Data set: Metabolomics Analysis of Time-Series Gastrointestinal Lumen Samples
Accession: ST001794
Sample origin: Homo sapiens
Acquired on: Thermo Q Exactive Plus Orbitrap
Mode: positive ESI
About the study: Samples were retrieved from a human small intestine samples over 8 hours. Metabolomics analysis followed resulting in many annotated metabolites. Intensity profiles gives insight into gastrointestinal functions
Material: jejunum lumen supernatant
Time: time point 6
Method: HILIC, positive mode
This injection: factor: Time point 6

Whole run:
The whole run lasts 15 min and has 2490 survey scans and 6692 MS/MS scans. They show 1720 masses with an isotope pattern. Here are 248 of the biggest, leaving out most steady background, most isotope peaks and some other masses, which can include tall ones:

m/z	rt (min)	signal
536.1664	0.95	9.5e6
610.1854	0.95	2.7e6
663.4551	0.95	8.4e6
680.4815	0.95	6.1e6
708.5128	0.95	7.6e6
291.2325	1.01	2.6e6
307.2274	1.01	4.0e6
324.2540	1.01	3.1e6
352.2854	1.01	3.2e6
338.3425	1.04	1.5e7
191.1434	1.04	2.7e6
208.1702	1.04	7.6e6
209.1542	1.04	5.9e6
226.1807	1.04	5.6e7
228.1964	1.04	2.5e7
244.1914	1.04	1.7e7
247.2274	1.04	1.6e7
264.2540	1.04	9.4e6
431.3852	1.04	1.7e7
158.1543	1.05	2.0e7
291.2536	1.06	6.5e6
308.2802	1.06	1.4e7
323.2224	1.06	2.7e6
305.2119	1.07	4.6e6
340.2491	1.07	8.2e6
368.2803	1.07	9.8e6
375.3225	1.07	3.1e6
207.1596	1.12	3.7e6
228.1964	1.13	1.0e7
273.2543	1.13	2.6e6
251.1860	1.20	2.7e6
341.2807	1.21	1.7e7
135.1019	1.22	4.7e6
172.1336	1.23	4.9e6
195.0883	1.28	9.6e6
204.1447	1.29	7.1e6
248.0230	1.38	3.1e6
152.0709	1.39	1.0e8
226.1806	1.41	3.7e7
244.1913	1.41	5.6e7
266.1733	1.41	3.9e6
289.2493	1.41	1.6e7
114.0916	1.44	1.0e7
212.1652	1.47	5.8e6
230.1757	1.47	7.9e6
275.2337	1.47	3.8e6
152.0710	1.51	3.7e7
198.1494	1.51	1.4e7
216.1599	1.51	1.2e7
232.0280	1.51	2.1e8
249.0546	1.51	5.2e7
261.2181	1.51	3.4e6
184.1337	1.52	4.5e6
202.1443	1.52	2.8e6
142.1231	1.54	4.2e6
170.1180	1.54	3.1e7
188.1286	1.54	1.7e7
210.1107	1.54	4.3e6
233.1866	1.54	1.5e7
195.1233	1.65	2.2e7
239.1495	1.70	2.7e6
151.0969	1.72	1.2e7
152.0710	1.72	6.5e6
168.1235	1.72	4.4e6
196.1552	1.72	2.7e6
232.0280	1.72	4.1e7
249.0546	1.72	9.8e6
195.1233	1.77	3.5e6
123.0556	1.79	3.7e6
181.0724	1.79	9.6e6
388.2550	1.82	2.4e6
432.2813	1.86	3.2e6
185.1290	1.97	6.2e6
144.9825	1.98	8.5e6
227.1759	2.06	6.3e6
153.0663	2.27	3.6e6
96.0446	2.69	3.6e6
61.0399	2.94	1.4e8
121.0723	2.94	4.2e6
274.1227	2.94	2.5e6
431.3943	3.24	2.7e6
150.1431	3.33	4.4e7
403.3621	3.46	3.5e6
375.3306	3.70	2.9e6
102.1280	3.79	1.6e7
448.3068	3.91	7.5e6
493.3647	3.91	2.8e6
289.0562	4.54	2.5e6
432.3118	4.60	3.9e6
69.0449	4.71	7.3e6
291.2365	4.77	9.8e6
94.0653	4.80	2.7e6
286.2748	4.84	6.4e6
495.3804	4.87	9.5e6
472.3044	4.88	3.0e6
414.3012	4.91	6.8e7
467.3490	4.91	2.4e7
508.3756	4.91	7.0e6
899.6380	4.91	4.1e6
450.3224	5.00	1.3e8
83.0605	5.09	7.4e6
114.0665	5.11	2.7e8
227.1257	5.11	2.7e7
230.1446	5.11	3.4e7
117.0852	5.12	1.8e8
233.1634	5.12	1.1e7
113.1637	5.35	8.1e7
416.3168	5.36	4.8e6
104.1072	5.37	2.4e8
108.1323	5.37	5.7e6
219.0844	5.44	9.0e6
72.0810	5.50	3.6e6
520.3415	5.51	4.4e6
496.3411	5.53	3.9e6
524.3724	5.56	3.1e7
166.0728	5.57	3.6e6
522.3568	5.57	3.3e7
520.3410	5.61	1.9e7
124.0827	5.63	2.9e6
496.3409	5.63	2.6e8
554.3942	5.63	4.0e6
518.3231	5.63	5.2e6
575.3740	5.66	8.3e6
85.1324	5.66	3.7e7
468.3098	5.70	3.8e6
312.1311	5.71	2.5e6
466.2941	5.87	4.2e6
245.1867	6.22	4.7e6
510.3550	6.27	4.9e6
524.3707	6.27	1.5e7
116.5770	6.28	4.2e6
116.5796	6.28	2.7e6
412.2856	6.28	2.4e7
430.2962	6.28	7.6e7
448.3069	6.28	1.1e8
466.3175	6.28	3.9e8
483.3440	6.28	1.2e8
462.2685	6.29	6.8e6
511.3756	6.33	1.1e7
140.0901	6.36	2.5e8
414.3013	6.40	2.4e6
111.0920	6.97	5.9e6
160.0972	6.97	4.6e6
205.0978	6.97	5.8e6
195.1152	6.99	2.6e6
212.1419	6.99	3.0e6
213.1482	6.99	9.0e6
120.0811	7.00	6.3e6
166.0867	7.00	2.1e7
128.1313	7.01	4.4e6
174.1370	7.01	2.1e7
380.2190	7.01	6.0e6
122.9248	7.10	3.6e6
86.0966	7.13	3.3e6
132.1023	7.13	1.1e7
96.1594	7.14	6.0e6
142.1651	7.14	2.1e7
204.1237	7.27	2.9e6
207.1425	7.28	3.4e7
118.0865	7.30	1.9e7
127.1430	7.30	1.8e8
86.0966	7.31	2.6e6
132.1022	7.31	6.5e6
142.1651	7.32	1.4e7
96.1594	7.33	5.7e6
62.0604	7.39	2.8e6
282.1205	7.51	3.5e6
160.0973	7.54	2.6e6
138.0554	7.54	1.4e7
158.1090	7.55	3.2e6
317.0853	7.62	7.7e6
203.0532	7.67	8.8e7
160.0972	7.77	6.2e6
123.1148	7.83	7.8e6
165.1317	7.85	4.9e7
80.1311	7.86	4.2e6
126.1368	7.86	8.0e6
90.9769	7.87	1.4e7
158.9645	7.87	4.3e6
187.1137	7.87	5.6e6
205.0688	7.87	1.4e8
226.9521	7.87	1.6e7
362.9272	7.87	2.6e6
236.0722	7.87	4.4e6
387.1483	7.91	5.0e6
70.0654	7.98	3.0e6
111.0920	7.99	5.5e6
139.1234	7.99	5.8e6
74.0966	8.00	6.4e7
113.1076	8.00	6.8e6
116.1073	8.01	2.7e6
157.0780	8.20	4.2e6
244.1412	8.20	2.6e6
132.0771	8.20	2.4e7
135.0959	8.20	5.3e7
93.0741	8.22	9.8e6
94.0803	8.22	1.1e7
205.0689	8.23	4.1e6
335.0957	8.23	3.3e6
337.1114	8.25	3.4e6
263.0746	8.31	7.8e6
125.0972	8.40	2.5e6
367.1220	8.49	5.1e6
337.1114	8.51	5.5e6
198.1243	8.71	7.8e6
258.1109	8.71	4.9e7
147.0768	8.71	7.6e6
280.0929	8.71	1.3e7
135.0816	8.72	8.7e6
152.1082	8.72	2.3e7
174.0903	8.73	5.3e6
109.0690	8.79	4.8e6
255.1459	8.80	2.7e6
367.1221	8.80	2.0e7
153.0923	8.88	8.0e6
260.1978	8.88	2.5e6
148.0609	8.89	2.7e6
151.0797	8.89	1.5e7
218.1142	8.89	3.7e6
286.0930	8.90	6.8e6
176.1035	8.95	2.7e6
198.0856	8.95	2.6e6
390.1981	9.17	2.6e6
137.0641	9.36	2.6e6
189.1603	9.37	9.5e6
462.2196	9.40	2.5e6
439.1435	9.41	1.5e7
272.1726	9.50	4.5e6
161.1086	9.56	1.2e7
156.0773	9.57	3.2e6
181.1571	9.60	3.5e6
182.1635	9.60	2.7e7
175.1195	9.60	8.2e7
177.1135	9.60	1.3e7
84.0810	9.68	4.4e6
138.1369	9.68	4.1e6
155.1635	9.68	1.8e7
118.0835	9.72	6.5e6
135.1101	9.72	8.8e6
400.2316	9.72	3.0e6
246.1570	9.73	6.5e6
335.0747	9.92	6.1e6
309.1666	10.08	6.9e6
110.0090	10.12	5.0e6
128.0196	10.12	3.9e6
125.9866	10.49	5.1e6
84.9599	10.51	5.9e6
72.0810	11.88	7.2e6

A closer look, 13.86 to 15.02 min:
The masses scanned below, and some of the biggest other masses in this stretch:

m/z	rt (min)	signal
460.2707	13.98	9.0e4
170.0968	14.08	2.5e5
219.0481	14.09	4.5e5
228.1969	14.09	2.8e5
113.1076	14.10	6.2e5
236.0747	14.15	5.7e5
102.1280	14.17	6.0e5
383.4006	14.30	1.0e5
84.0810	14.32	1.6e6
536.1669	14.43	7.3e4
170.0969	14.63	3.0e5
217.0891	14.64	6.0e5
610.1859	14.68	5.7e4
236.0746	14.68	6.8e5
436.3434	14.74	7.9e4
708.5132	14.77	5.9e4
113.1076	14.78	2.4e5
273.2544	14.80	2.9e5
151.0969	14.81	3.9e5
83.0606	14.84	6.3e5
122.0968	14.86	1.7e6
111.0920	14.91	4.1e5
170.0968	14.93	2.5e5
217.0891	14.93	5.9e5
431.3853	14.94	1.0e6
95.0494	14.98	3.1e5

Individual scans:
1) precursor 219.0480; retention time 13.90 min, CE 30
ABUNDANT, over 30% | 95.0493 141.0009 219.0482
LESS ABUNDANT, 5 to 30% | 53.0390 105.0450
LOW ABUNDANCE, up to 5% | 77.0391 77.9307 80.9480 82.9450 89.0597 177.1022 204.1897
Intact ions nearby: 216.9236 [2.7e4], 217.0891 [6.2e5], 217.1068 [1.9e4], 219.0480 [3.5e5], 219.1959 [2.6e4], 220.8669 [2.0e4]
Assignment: Ion C12H11O2S+, likely [M+H]+ of C12H10O2S; structure open. Estimated probability 1.00. Class: Benzene and substituted derivatives.
Structure candidates for C12H10O2S [M+H]+, most likely first: 0.47 Diphenylsulfone, O=S(=O)(c1ccccc1)c1ccccc1; 0.53 other
Assigned peaks: 53.0390: C4H5+; 95.0493: C6H7O+; 141.0009: C6H5O2S+ loss of C6H6; 219.0482: precursor

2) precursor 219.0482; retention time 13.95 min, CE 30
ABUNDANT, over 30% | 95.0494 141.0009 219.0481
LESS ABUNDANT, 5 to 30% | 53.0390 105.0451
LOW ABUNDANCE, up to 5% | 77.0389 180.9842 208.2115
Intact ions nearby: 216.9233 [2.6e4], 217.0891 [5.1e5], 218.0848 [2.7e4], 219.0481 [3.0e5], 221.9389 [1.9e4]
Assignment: Ion C12H11O2S+, likely [M+H]+ of C12H10O2S; structure open. Estimated probability 1.00. Class: Benzene and substituted derivatives.
Structure candidates for C12H10O2S [M+H]+, most likely first: 0.47 Diphenylsulfone, O=S(=O)(c1ccccc1)c1ccccc1; 0.53 other
Assigned peaks: 53.0390: C4H5+; 95.0494: C6H7O+; 141.0009: C6H5O2S+ loss of C6H6; 219.0481: precursor

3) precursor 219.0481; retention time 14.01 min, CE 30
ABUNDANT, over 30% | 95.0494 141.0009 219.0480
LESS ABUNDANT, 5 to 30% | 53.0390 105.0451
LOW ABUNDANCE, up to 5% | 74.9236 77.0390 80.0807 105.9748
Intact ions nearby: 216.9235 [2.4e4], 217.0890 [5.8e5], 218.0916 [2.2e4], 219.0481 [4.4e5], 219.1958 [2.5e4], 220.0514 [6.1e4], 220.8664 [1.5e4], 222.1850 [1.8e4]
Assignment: Ion C12H11O2S+, likely [M+H]+ of C12H10O2S; structure open. Estimated probability 1.00. Class: Benzene and substituted derivatives.
Structure candidates for C12H10O2S [M+H]+, most likely first: 0.47 Diphenylsulfone, O=S(=O)(c1ccccc1)c1ccccc1; 0.53 other
Assigned peaks: 53.0390: C4H5+; 95.0494: C6H7O+; 141.0009: C6H5O2S+ loss of C6H6; 219.0480: precursor

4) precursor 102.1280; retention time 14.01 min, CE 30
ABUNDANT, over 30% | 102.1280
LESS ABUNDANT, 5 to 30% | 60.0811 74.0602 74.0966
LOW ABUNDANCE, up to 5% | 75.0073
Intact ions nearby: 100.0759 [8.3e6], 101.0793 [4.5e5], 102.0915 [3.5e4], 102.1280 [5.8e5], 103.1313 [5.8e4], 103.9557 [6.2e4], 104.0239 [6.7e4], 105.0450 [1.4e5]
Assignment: The ion is C6H16N+. Estimated probability 1.00.
Assigned peaks: 60.0811: C3H10N+ loss of C3H6; 74.0966: C4H12N+ loss of C2H4; 102.1280: precursor

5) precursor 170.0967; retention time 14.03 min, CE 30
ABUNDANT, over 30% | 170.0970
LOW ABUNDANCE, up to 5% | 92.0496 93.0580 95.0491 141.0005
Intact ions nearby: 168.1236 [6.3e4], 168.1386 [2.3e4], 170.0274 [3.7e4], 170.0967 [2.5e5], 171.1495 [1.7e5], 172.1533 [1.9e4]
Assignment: The ion is C12H12N+. Estimated probability 1.00.
Assigned peaks: 92.0496: C6H6N+ loss of C6H6; 93.0580: C6H7N+•; 170.0970: precursor

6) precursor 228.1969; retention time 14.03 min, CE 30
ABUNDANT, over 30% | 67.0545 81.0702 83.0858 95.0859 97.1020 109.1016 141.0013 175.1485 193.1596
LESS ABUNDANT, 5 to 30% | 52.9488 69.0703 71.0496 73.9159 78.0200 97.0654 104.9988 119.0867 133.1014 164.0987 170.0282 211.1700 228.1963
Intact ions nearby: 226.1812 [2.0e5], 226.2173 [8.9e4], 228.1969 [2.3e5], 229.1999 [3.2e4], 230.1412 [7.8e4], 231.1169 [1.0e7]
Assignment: The ion is C13H26NO2+. Estimated probability 1.00.
Assigned peaks: 67.0545: C5H7+; 69.0703: C5H9+; 71.0496: C4H7O+; 81.0702: C6H9+; 83.0858: C6H11+; 95.0859: C7H11+; 97.0654: C6H9O+; 97.1020: C7H13+; 109.1016: C8H13+; 119.0867: C9H11+; 133.1014: C10H13+; 175.1485: C13H19+ loss of 2 H2O + NH3; 193.1596: C13H21O+ loss of H2O + NH3; 211.1700: C13H23O2+ loss of NH3; 228.1963: precursor

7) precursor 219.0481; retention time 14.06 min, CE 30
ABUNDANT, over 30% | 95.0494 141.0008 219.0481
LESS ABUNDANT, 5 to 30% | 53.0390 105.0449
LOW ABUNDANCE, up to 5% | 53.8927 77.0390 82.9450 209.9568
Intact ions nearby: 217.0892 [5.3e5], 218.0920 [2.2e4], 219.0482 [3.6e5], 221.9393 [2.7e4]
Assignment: Ion C12H11O2S+, likely [M+H]+ of C12H10O2S; structure open. Estimated probability 1.00. Class: Benzene and substituted derivatives.
Structure candidates for C12H10O2S [M+H]+, most likely first: 0.47 Diphenylsulfone, O=S(=O)(c1ccccc1)c1ccccc1; 0.53 other
Assigned peaks: 53.0390: C4H5+; 95.0494: C6H7O+; 141.0008: C6H5O2S+ loss of C6H6; 219.0481: precursor

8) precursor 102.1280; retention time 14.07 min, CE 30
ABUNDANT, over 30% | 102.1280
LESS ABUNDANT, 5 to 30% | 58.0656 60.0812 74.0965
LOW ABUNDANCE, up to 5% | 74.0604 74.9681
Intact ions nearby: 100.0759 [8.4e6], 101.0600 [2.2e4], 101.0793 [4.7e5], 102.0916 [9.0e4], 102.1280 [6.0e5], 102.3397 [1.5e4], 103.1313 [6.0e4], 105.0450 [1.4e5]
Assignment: The ion is C6H16N+. Estimated probability 1.00.
Assigned peaks: 58.0656: C3H8N+ loss of C3H8; 60.0812: C3H10N+ loss of C3H6; 74.0965: C4H12N+ loss of C2H4; 102.1280: precursor

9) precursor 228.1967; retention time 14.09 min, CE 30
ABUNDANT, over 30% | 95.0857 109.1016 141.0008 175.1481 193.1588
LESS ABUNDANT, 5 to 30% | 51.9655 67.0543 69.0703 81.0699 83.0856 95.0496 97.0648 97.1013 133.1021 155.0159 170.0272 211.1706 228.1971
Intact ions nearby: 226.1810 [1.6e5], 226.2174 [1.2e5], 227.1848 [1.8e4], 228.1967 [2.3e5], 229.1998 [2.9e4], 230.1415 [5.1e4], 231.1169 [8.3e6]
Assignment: The ion is C13H26NO2+. Estimated probability 1.00.
Assigned peaks: 67.0543: C5H7+; 69.0703: C5H9+; 81.0699: C6H9+; 83.0856: C6H11+; 95.0496: C6H7O+; 95.0857: C7H11+; 97.0648: C6H9O+; 97.1013: C7H13+; 109.1016: C8H13+; 133.1021: C10H13+; 175.1481: C13H19+ loss of 2 H2O + NH3; 193.1588: C13H21O+ loss of H2O + NH3; 211.1706: C13H23O2+ loss of NH3; 228.1971: precursor

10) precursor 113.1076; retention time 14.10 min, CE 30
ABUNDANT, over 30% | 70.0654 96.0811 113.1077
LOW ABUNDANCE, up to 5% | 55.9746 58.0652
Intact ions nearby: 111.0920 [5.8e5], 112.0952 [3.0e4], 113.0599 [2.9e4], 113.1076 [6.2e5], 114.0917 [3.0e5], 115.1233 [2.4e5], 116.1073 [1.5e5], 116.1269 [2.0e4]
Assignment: Ion C6H13N2+, likely [M+H]+ of C6H12N2; structure open. Estimated probability 0.96.
Assigned peaks: 58.0652: C3H8N+ loss of C3H5N; 70.0654: C4H8N+ loss of C2H5N; 96.0811: C6H10N+ loss of NH3; 113.1077: precursor

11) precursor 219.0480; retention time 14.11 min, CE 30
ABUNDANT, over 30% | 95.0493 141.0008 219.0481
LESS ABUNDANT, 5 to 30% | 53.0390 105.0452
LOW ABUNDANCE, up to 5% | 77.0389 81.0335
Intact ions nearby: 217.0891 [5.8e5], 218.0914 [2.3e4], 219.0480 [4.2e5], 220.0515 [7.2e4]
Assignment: The ion is C12H11O2S+. Estimated probability 1.00. Class: Benzene and substituted derivatives.
Assigned peaks: 53.0390: C4H5+; 95.0493: C6H7O+; 141.0008: C6H5O2S+ loss of C6H6; 219.0481: precursor

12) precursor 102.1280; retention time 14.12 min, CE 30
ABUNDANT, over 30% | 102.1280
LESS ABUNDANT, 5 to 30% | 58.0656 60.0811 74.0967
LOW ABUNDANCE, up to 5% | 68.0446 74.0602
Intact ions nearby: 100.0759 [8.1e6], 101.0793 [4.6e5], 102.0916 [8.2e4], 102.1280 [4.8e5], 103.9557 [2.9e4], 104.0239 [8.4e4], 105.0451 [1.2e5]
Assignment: The ion is C6H16N+. Estimated probability 1.00.
Assigned peaks: 58.0656: C3H8N+ loss of C3H8; 60.0811: C3H10N+ loss of C3H6; 74.0967: C4H12N+ loss of C2H4; 102.1280: precursor

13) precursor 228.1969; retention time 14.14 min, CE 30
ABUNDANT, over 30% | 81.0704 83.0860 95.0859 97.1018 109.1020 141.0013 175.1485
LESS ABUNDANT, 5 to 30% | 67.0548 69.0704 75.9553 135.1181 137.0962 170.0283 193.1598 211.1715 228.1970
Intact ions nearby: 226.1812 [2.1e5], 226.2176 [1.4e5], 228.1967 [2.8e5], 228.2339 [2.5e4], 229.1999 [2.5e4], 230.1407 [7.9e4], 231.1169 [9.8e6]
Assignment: The ion is C13H26NO2+. Estimated probability 1.00.
Assigned peaks: 67.0548: C5H7+; 69.0704: C5H9+; 81.0704: C6H9+; 83.0860: C6H11+; 95.0859: C7H11+; 97.1018: C7H13+; 109.1020: C8H13+; 135.1181: C10H15+; 175.1485: C13H19+ loss of 2 H2O + NH3; 193.1598: C13H21O+ loss of H2O + NH3; 228.1970: precursor

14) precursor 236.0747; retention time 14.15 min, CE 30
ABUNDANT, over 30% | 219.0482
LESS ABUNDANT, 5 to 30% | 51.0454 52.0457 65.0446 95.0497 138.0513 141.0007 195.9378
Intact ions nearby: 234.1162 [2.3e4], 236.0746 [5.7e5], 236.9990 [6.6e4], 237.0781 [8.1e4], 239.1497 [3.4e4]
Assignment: Diphenylsulfone, O=S(=O)(c1ccccc1)c1ccccc1; C12H10O2S, [M+NH4]+. No standard was run. Estimated probability 0.94. Class: Benzene and substituted derivatives.
Structure candidates for C12H10O2S [M+NH4]+, most likely first: 0.94 Diphenylsulfone, O=S(=O)(c1ccccc1)c1ccccc1; 0.06 other
Assigned peaks: 95.0497: C6H7O+; 141.0007: C6H5O2S+ from *S(=O)(=O)c1ccccc1; 219.0482: C12H11O2S+ loss of NH3

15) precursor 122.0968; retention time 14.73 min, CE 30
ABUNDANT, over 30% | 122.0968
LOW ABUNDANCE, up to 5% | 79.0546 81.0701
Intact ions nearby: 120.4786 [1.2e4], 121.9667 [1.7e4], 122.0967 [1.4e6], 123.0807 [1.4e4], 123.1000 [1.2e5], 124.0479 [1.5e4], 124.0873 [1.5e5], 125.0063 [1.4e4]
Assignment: The ion is C8H12N+. A better scan would help confirm this. Estimated probability 0.98.
Assigned peaks: 79.0546: C6H7+ loss of C2H5N; 81.0701: C6H9+ loss of C2H3N; 122.0968: precursor

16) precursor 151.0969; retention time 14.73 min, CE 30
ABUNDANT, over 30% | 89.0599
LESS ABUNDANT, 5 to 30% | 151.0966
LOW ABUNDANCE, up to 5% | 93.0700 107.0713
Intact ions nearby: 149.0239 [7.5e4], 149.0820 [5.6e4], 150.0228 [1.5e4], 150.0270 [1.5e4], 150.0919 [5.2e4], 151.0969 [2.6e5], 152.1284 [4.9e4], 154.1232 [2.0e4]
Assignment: Ion C6H15O4+, likely [M+H]+ of C6H14O4; structure open. Estimated probability 0.89.
Structure candidates for C6H14O4 [M+H]+, most likely first: 0.41 Triethylene glycol, OCCOCCOCCO; 0.59 other
Assigned peaks: 89.0599: C4H9O2+ loss of C2H6O2; 107.0713: C4H11O3+ loss of C2H4O; 151.0966: precursor

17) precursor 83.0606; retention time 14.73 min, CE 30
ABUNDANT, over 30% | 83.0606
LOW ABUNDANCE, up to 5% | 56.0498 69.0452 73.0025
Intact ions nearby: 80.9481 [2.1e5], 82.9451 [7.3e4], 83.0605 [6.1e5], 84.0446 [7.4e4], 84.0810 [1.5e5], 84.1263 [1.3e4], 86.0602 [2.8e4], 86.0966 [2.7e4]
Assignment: Ion C4H7N2+, likely [M+H]+ of C4H6N2; structure open. Estimated probability 0.86.
Structure candidates for C4H6N2 [M+H]+, most likely first: 0.33 Fomepizole, Cc1cn[nH]c1; 0.09 1-Methylimidazole, Cn1ccnc1; 0.07 4-methylimidazole, Cc1cnc[nH]1; 0.51 other
Assigned peaks: 56.0498: C3H6N+ loss of HCN; 69.0452: C3H5N2+ loss of CH2; 83.0606: precursor

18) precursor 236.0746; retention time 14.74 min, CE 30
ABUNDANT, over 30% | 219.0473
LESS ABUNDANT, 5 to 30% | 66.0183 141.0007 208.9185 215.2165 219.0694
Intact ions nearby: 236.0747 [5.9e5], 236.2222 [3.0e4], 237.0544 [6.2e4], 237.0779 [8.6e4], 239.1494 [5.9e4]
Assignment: Likely Diphenylsulfone, O=S(=O)(c1ccccc1)c1ccccc1 or a close isomer (C12H10O2S, [M+NH4]+). Estimated probability 0.78.
Structure candidates for C12H10O2S [M+NH4]+, most likely first: 0.39 Diphenylsulfone, O=S(=O)(c1ccccc1)c1ccccc1; 0.61 other
Assigned peaks: 141.0007: C6H5O2S+ loss of C6H9N; 219.0473: C12H11O2S+ loss of NH3

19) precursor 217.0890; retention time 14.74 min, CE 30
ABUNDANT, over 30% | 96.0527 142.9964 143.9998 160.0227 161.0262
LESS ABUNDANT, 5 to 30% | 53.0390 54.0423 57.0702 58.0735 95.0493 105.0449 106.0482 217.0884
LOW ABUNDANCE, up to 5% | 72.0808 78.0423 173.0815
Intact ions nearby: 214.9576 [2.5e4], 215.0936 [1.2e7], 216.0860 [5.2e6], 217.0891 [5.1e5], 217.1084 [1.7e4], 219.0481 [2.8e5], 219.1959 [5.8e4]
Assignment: Reads as magnesium adduct ion (MgC4H16N3O4Na+). Estimated probability 0.55.

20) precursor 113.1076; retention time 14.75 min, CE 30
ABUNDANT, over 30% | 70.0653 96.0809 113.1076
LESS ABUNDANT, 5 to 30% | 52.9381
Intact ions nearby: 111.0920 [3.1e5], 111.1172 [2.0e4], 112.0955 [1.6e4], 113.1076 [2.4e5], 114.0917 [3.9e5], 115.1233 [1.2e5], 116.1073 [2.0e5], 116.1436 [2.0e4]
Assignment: Ion C6H13N2+, likely [M+H]+ of C6H12N2; structure open. Estimated probability 0.71.
Assigned peaks: 70.0653: C4H8N+ loss of C2H5N; 96.0809: C6H10N+ loss of NH3; 113.1076: precursor

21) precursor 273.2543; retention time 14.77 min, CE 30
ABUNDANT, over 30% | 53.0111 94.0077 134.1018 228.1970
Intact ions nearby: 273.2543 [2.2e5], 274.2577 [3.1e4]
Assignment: Ion formula probably C15H33N2O2+. Some main peaks are unassigned, so the spectrum may be mixed.

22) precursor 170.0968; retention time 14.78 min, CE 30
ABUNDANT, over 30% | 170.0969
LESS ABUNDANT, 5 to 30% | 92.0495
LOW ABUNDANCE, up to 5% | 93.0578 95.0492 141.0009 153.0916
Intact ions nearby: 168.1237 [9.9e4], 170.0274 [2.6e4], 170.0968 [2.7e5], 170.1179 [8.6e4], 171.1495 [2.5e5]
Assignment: The ion is C12H12N+.

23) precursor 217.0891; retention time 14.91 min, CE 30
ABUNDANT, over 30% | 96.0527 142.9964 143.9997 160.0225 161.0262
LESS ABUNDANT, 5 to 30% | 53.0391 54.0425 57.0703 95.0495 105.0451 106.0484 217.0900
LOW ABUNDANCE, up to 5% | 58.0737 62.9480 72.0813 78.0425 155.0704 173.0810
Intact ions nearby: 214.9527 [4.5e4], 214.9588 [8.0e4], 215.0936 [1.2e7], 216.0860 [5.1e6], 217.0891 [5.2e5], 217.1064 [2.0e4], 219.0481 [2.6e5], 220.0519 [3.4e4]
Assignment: Reads as magnesium adduct ion (MgC4H16N3O4Na+). Estimated probability 0.55.

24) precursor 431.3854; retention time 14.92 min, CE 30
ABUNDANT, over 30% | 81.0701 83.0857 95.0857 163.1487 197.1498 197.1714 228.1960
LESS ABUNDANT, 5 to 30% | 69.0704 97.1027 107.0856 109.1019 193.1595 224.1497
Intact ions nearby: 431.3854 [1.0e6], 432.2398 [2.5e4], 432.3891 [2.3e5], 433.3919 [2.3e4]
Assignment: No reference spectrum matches. Formula: undetermined. By mass alone: 163.1487 C12H19+, 109.1019 C8H13+, 107.0856 C8H11+, 95.0857 C7H11+, 83.0857 C6H11+, 81.0701 C6H9+, 69.0704 C5H9+.

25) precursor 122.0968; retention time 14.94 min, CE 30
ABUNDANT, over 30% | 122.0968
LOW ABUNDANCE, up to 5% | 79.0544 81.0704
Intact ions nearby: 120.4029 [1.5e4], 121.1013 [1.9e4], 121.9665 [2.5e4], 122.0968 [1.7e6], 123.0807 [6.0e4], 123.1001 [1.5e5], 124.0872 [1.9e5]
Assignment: The ion is C8H12N+. A better scan would help confirm this. Estimated probability 0.98.
Assigned peaks: 79.0544: C6H7+ loss of C2H5N; 81.0704: C6H9+ loss of C2H3N; 122.0968: precursor

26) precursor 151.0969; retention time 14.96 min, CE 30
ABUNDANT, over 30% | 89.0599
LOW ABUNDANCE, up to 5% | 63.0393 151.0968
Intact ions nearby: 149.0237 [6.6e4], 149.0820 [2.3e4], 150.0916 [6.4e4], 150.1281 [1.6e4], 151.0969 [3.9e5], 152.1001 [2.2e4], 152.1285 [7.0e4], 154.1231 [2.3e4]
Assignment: Likely Triethylene glycol, OCCOCCOCCO (C6H14O4, [M+H]+). A better scan would help confirm this. Estimated probability 0.74.
Structure candidates for C6H14O4 [M+H]+, most likely first: 0.74 Triethylene glycol, OCCOCCOCCO; 0.26 other
Assigned peaks: 89.0599: C4H9O2+ from *CCOCCO; 151.0968: precursor

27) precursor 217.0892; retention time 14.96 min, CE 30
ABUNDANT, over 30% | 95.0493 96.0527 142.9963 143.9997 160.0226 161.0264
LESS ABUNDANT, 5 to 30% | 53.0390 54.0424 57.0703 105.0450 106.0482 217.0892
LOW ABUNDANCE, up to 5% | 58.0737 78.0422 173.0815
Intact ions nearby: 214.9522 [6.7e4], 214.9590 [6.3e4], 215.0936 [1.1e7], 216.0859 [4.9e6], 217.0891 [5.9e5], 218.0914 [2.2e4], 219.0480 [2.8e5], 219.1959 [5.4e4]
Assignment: Reads as magnesium adduct ion (MgC4H16N3O4Na+). Estimated probability 0.55.

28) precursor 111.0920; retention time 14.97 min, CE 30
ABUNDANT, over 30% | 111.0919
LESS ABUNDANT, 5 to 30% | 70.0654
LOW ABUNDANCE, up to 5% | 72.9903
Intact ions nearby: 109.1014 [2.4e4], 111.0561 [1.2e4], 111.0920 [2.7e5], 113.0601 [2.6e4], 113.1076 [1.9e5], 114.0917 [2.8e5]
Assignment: The ion is C6H11N2+. A better scan would help confirm this. Estimated probability 0.97.
Assigned peaks: 70.0654: C4H8N+ loss of C2H3N; 111.0919: precursor

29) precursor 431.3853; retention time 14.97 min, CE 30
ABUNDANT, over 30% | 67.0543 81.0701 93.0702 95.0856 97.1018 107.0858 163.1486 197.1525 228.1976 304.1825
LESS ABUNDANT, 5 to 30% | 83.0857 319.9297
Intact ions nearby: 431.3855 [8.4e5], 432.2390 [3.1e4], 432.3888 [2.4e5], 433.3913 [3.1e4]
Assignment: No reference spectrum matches. Formula: undetermined. By mass alone: 163.1486 C12H19+, 107.0858 C8H11+, 97.1018 C7H13+, 95.0856 C7H11+, 93.0702 C7H9+, 83.0857 C6H11+, 81.0701 C6H9+, 67.0543 C5H7+.

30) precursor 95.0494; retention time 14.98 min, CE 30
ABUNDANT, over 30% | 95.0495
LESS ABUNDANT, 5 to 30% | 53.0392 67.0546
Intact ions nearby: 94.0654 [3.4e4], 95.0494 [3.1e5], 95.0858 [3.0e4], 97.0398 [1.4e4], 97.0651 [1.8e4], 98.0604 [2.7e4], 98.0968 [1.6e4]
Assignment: Ion C6H7O+, likely [M+H]+ of C6H6O; structure open. Estimated probability 0.86.
Structure candidates for C6H6O [M+H]+, most likely first: 0.41 Phenol, Oc1ccccc1; 0.04 bicyclo[2.2.0]hex-5-en-2-one, O=C1CC2C=CC12; 0.55 other
Assigned peaks: 53.0392: C4H5+ loss of C2H2O; 67.0546: C5H7+ loss of CO; 95.0495: precursor

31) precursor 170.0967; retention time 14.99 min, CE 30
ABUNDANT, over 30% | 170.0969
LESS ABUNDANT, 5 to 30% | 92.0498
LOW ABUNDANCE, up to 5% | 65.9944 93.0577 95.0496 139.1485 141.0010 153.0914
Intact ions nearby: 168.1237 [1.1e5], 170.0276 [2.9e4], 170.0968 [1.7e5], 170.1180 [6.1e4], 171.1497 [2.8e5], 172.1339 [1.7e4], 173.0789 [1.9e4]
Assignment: The ion is C12H12N+.

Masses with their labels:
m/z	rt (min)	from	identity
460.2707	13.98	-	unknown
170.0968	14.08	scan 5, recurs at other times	C12H12N+ (perhaps background, or a peak's tail)
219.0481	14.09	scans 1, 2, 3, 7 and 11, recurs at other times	probably C12H10O2S [M+H]+ (perhaps background, or a peak's tail)
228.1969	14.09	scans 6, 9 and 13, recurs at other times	C13H26NO2+ (perhaps background, or a peak's tail)
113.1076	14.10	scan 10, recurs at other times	probably C6H12N2 [M+H]+ (perhaps background, or a peak's tail)
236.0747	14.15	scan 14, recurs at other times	Diphenylsulfone, C12H10O2S [M+NH4]+, usually a lab contaminant (perhaps background, or a peak's tail)
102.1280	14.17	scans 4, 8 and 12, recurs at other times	C6H16N+ (perhaps background, or a peak's tail)
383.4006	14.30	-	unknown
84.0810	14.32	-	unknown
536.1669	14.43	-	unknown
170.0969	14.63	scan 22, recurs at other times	probably C12H12N+ (perhaps background, or a peak's tail)
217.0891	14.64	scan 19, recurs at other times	probably a magnesium adduct ion (perhaps background, or a peak's tail)
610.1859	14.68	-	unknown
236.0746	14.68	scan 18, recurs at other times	likely Diphenylsulfone or an isomer, C12H10O2S [M+NH4]+, usually a lab contaminant (perhaps background, or a peak's tail)
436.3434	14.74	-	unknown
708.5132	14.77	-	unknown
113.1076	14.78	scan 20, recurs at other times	probably C6H12N2 [M+H]+ (perhaps background, or a peak's tail)
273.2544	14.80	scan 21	tentatively C15H33N2O2+ (the spectrum may be mixed)
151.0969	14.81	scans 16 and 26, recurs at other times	likely Triethylene glycol, C6H14O4 [M+H]+, usually a lab contaminant (perhaps background, or a peak's tail)
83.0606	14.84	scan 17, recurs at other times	probably C4H6N2 [M+H]+ (perhaps background, or a peak's tail)
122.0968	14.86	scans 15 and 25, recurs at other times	probably C8H12N+ (perhaps background, or a peak's tail)
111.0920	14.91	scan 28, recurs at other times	probably C6H11N2+ (perhaps background, or a peak's tail)
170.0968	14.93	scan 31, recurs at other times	probably C12H12N+ (perhaps background, or a peak's tail)
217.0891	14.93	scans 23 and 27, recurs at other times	probably a magnesium adduct ion (perhaps background, or a peak's tail)
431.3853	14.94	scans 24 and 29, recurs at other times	unknown (perhaps background, or a peak's tail)
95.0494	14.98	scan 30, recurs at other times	probably C6H6O [M+H]+ (perhaps background, or a peak's tail)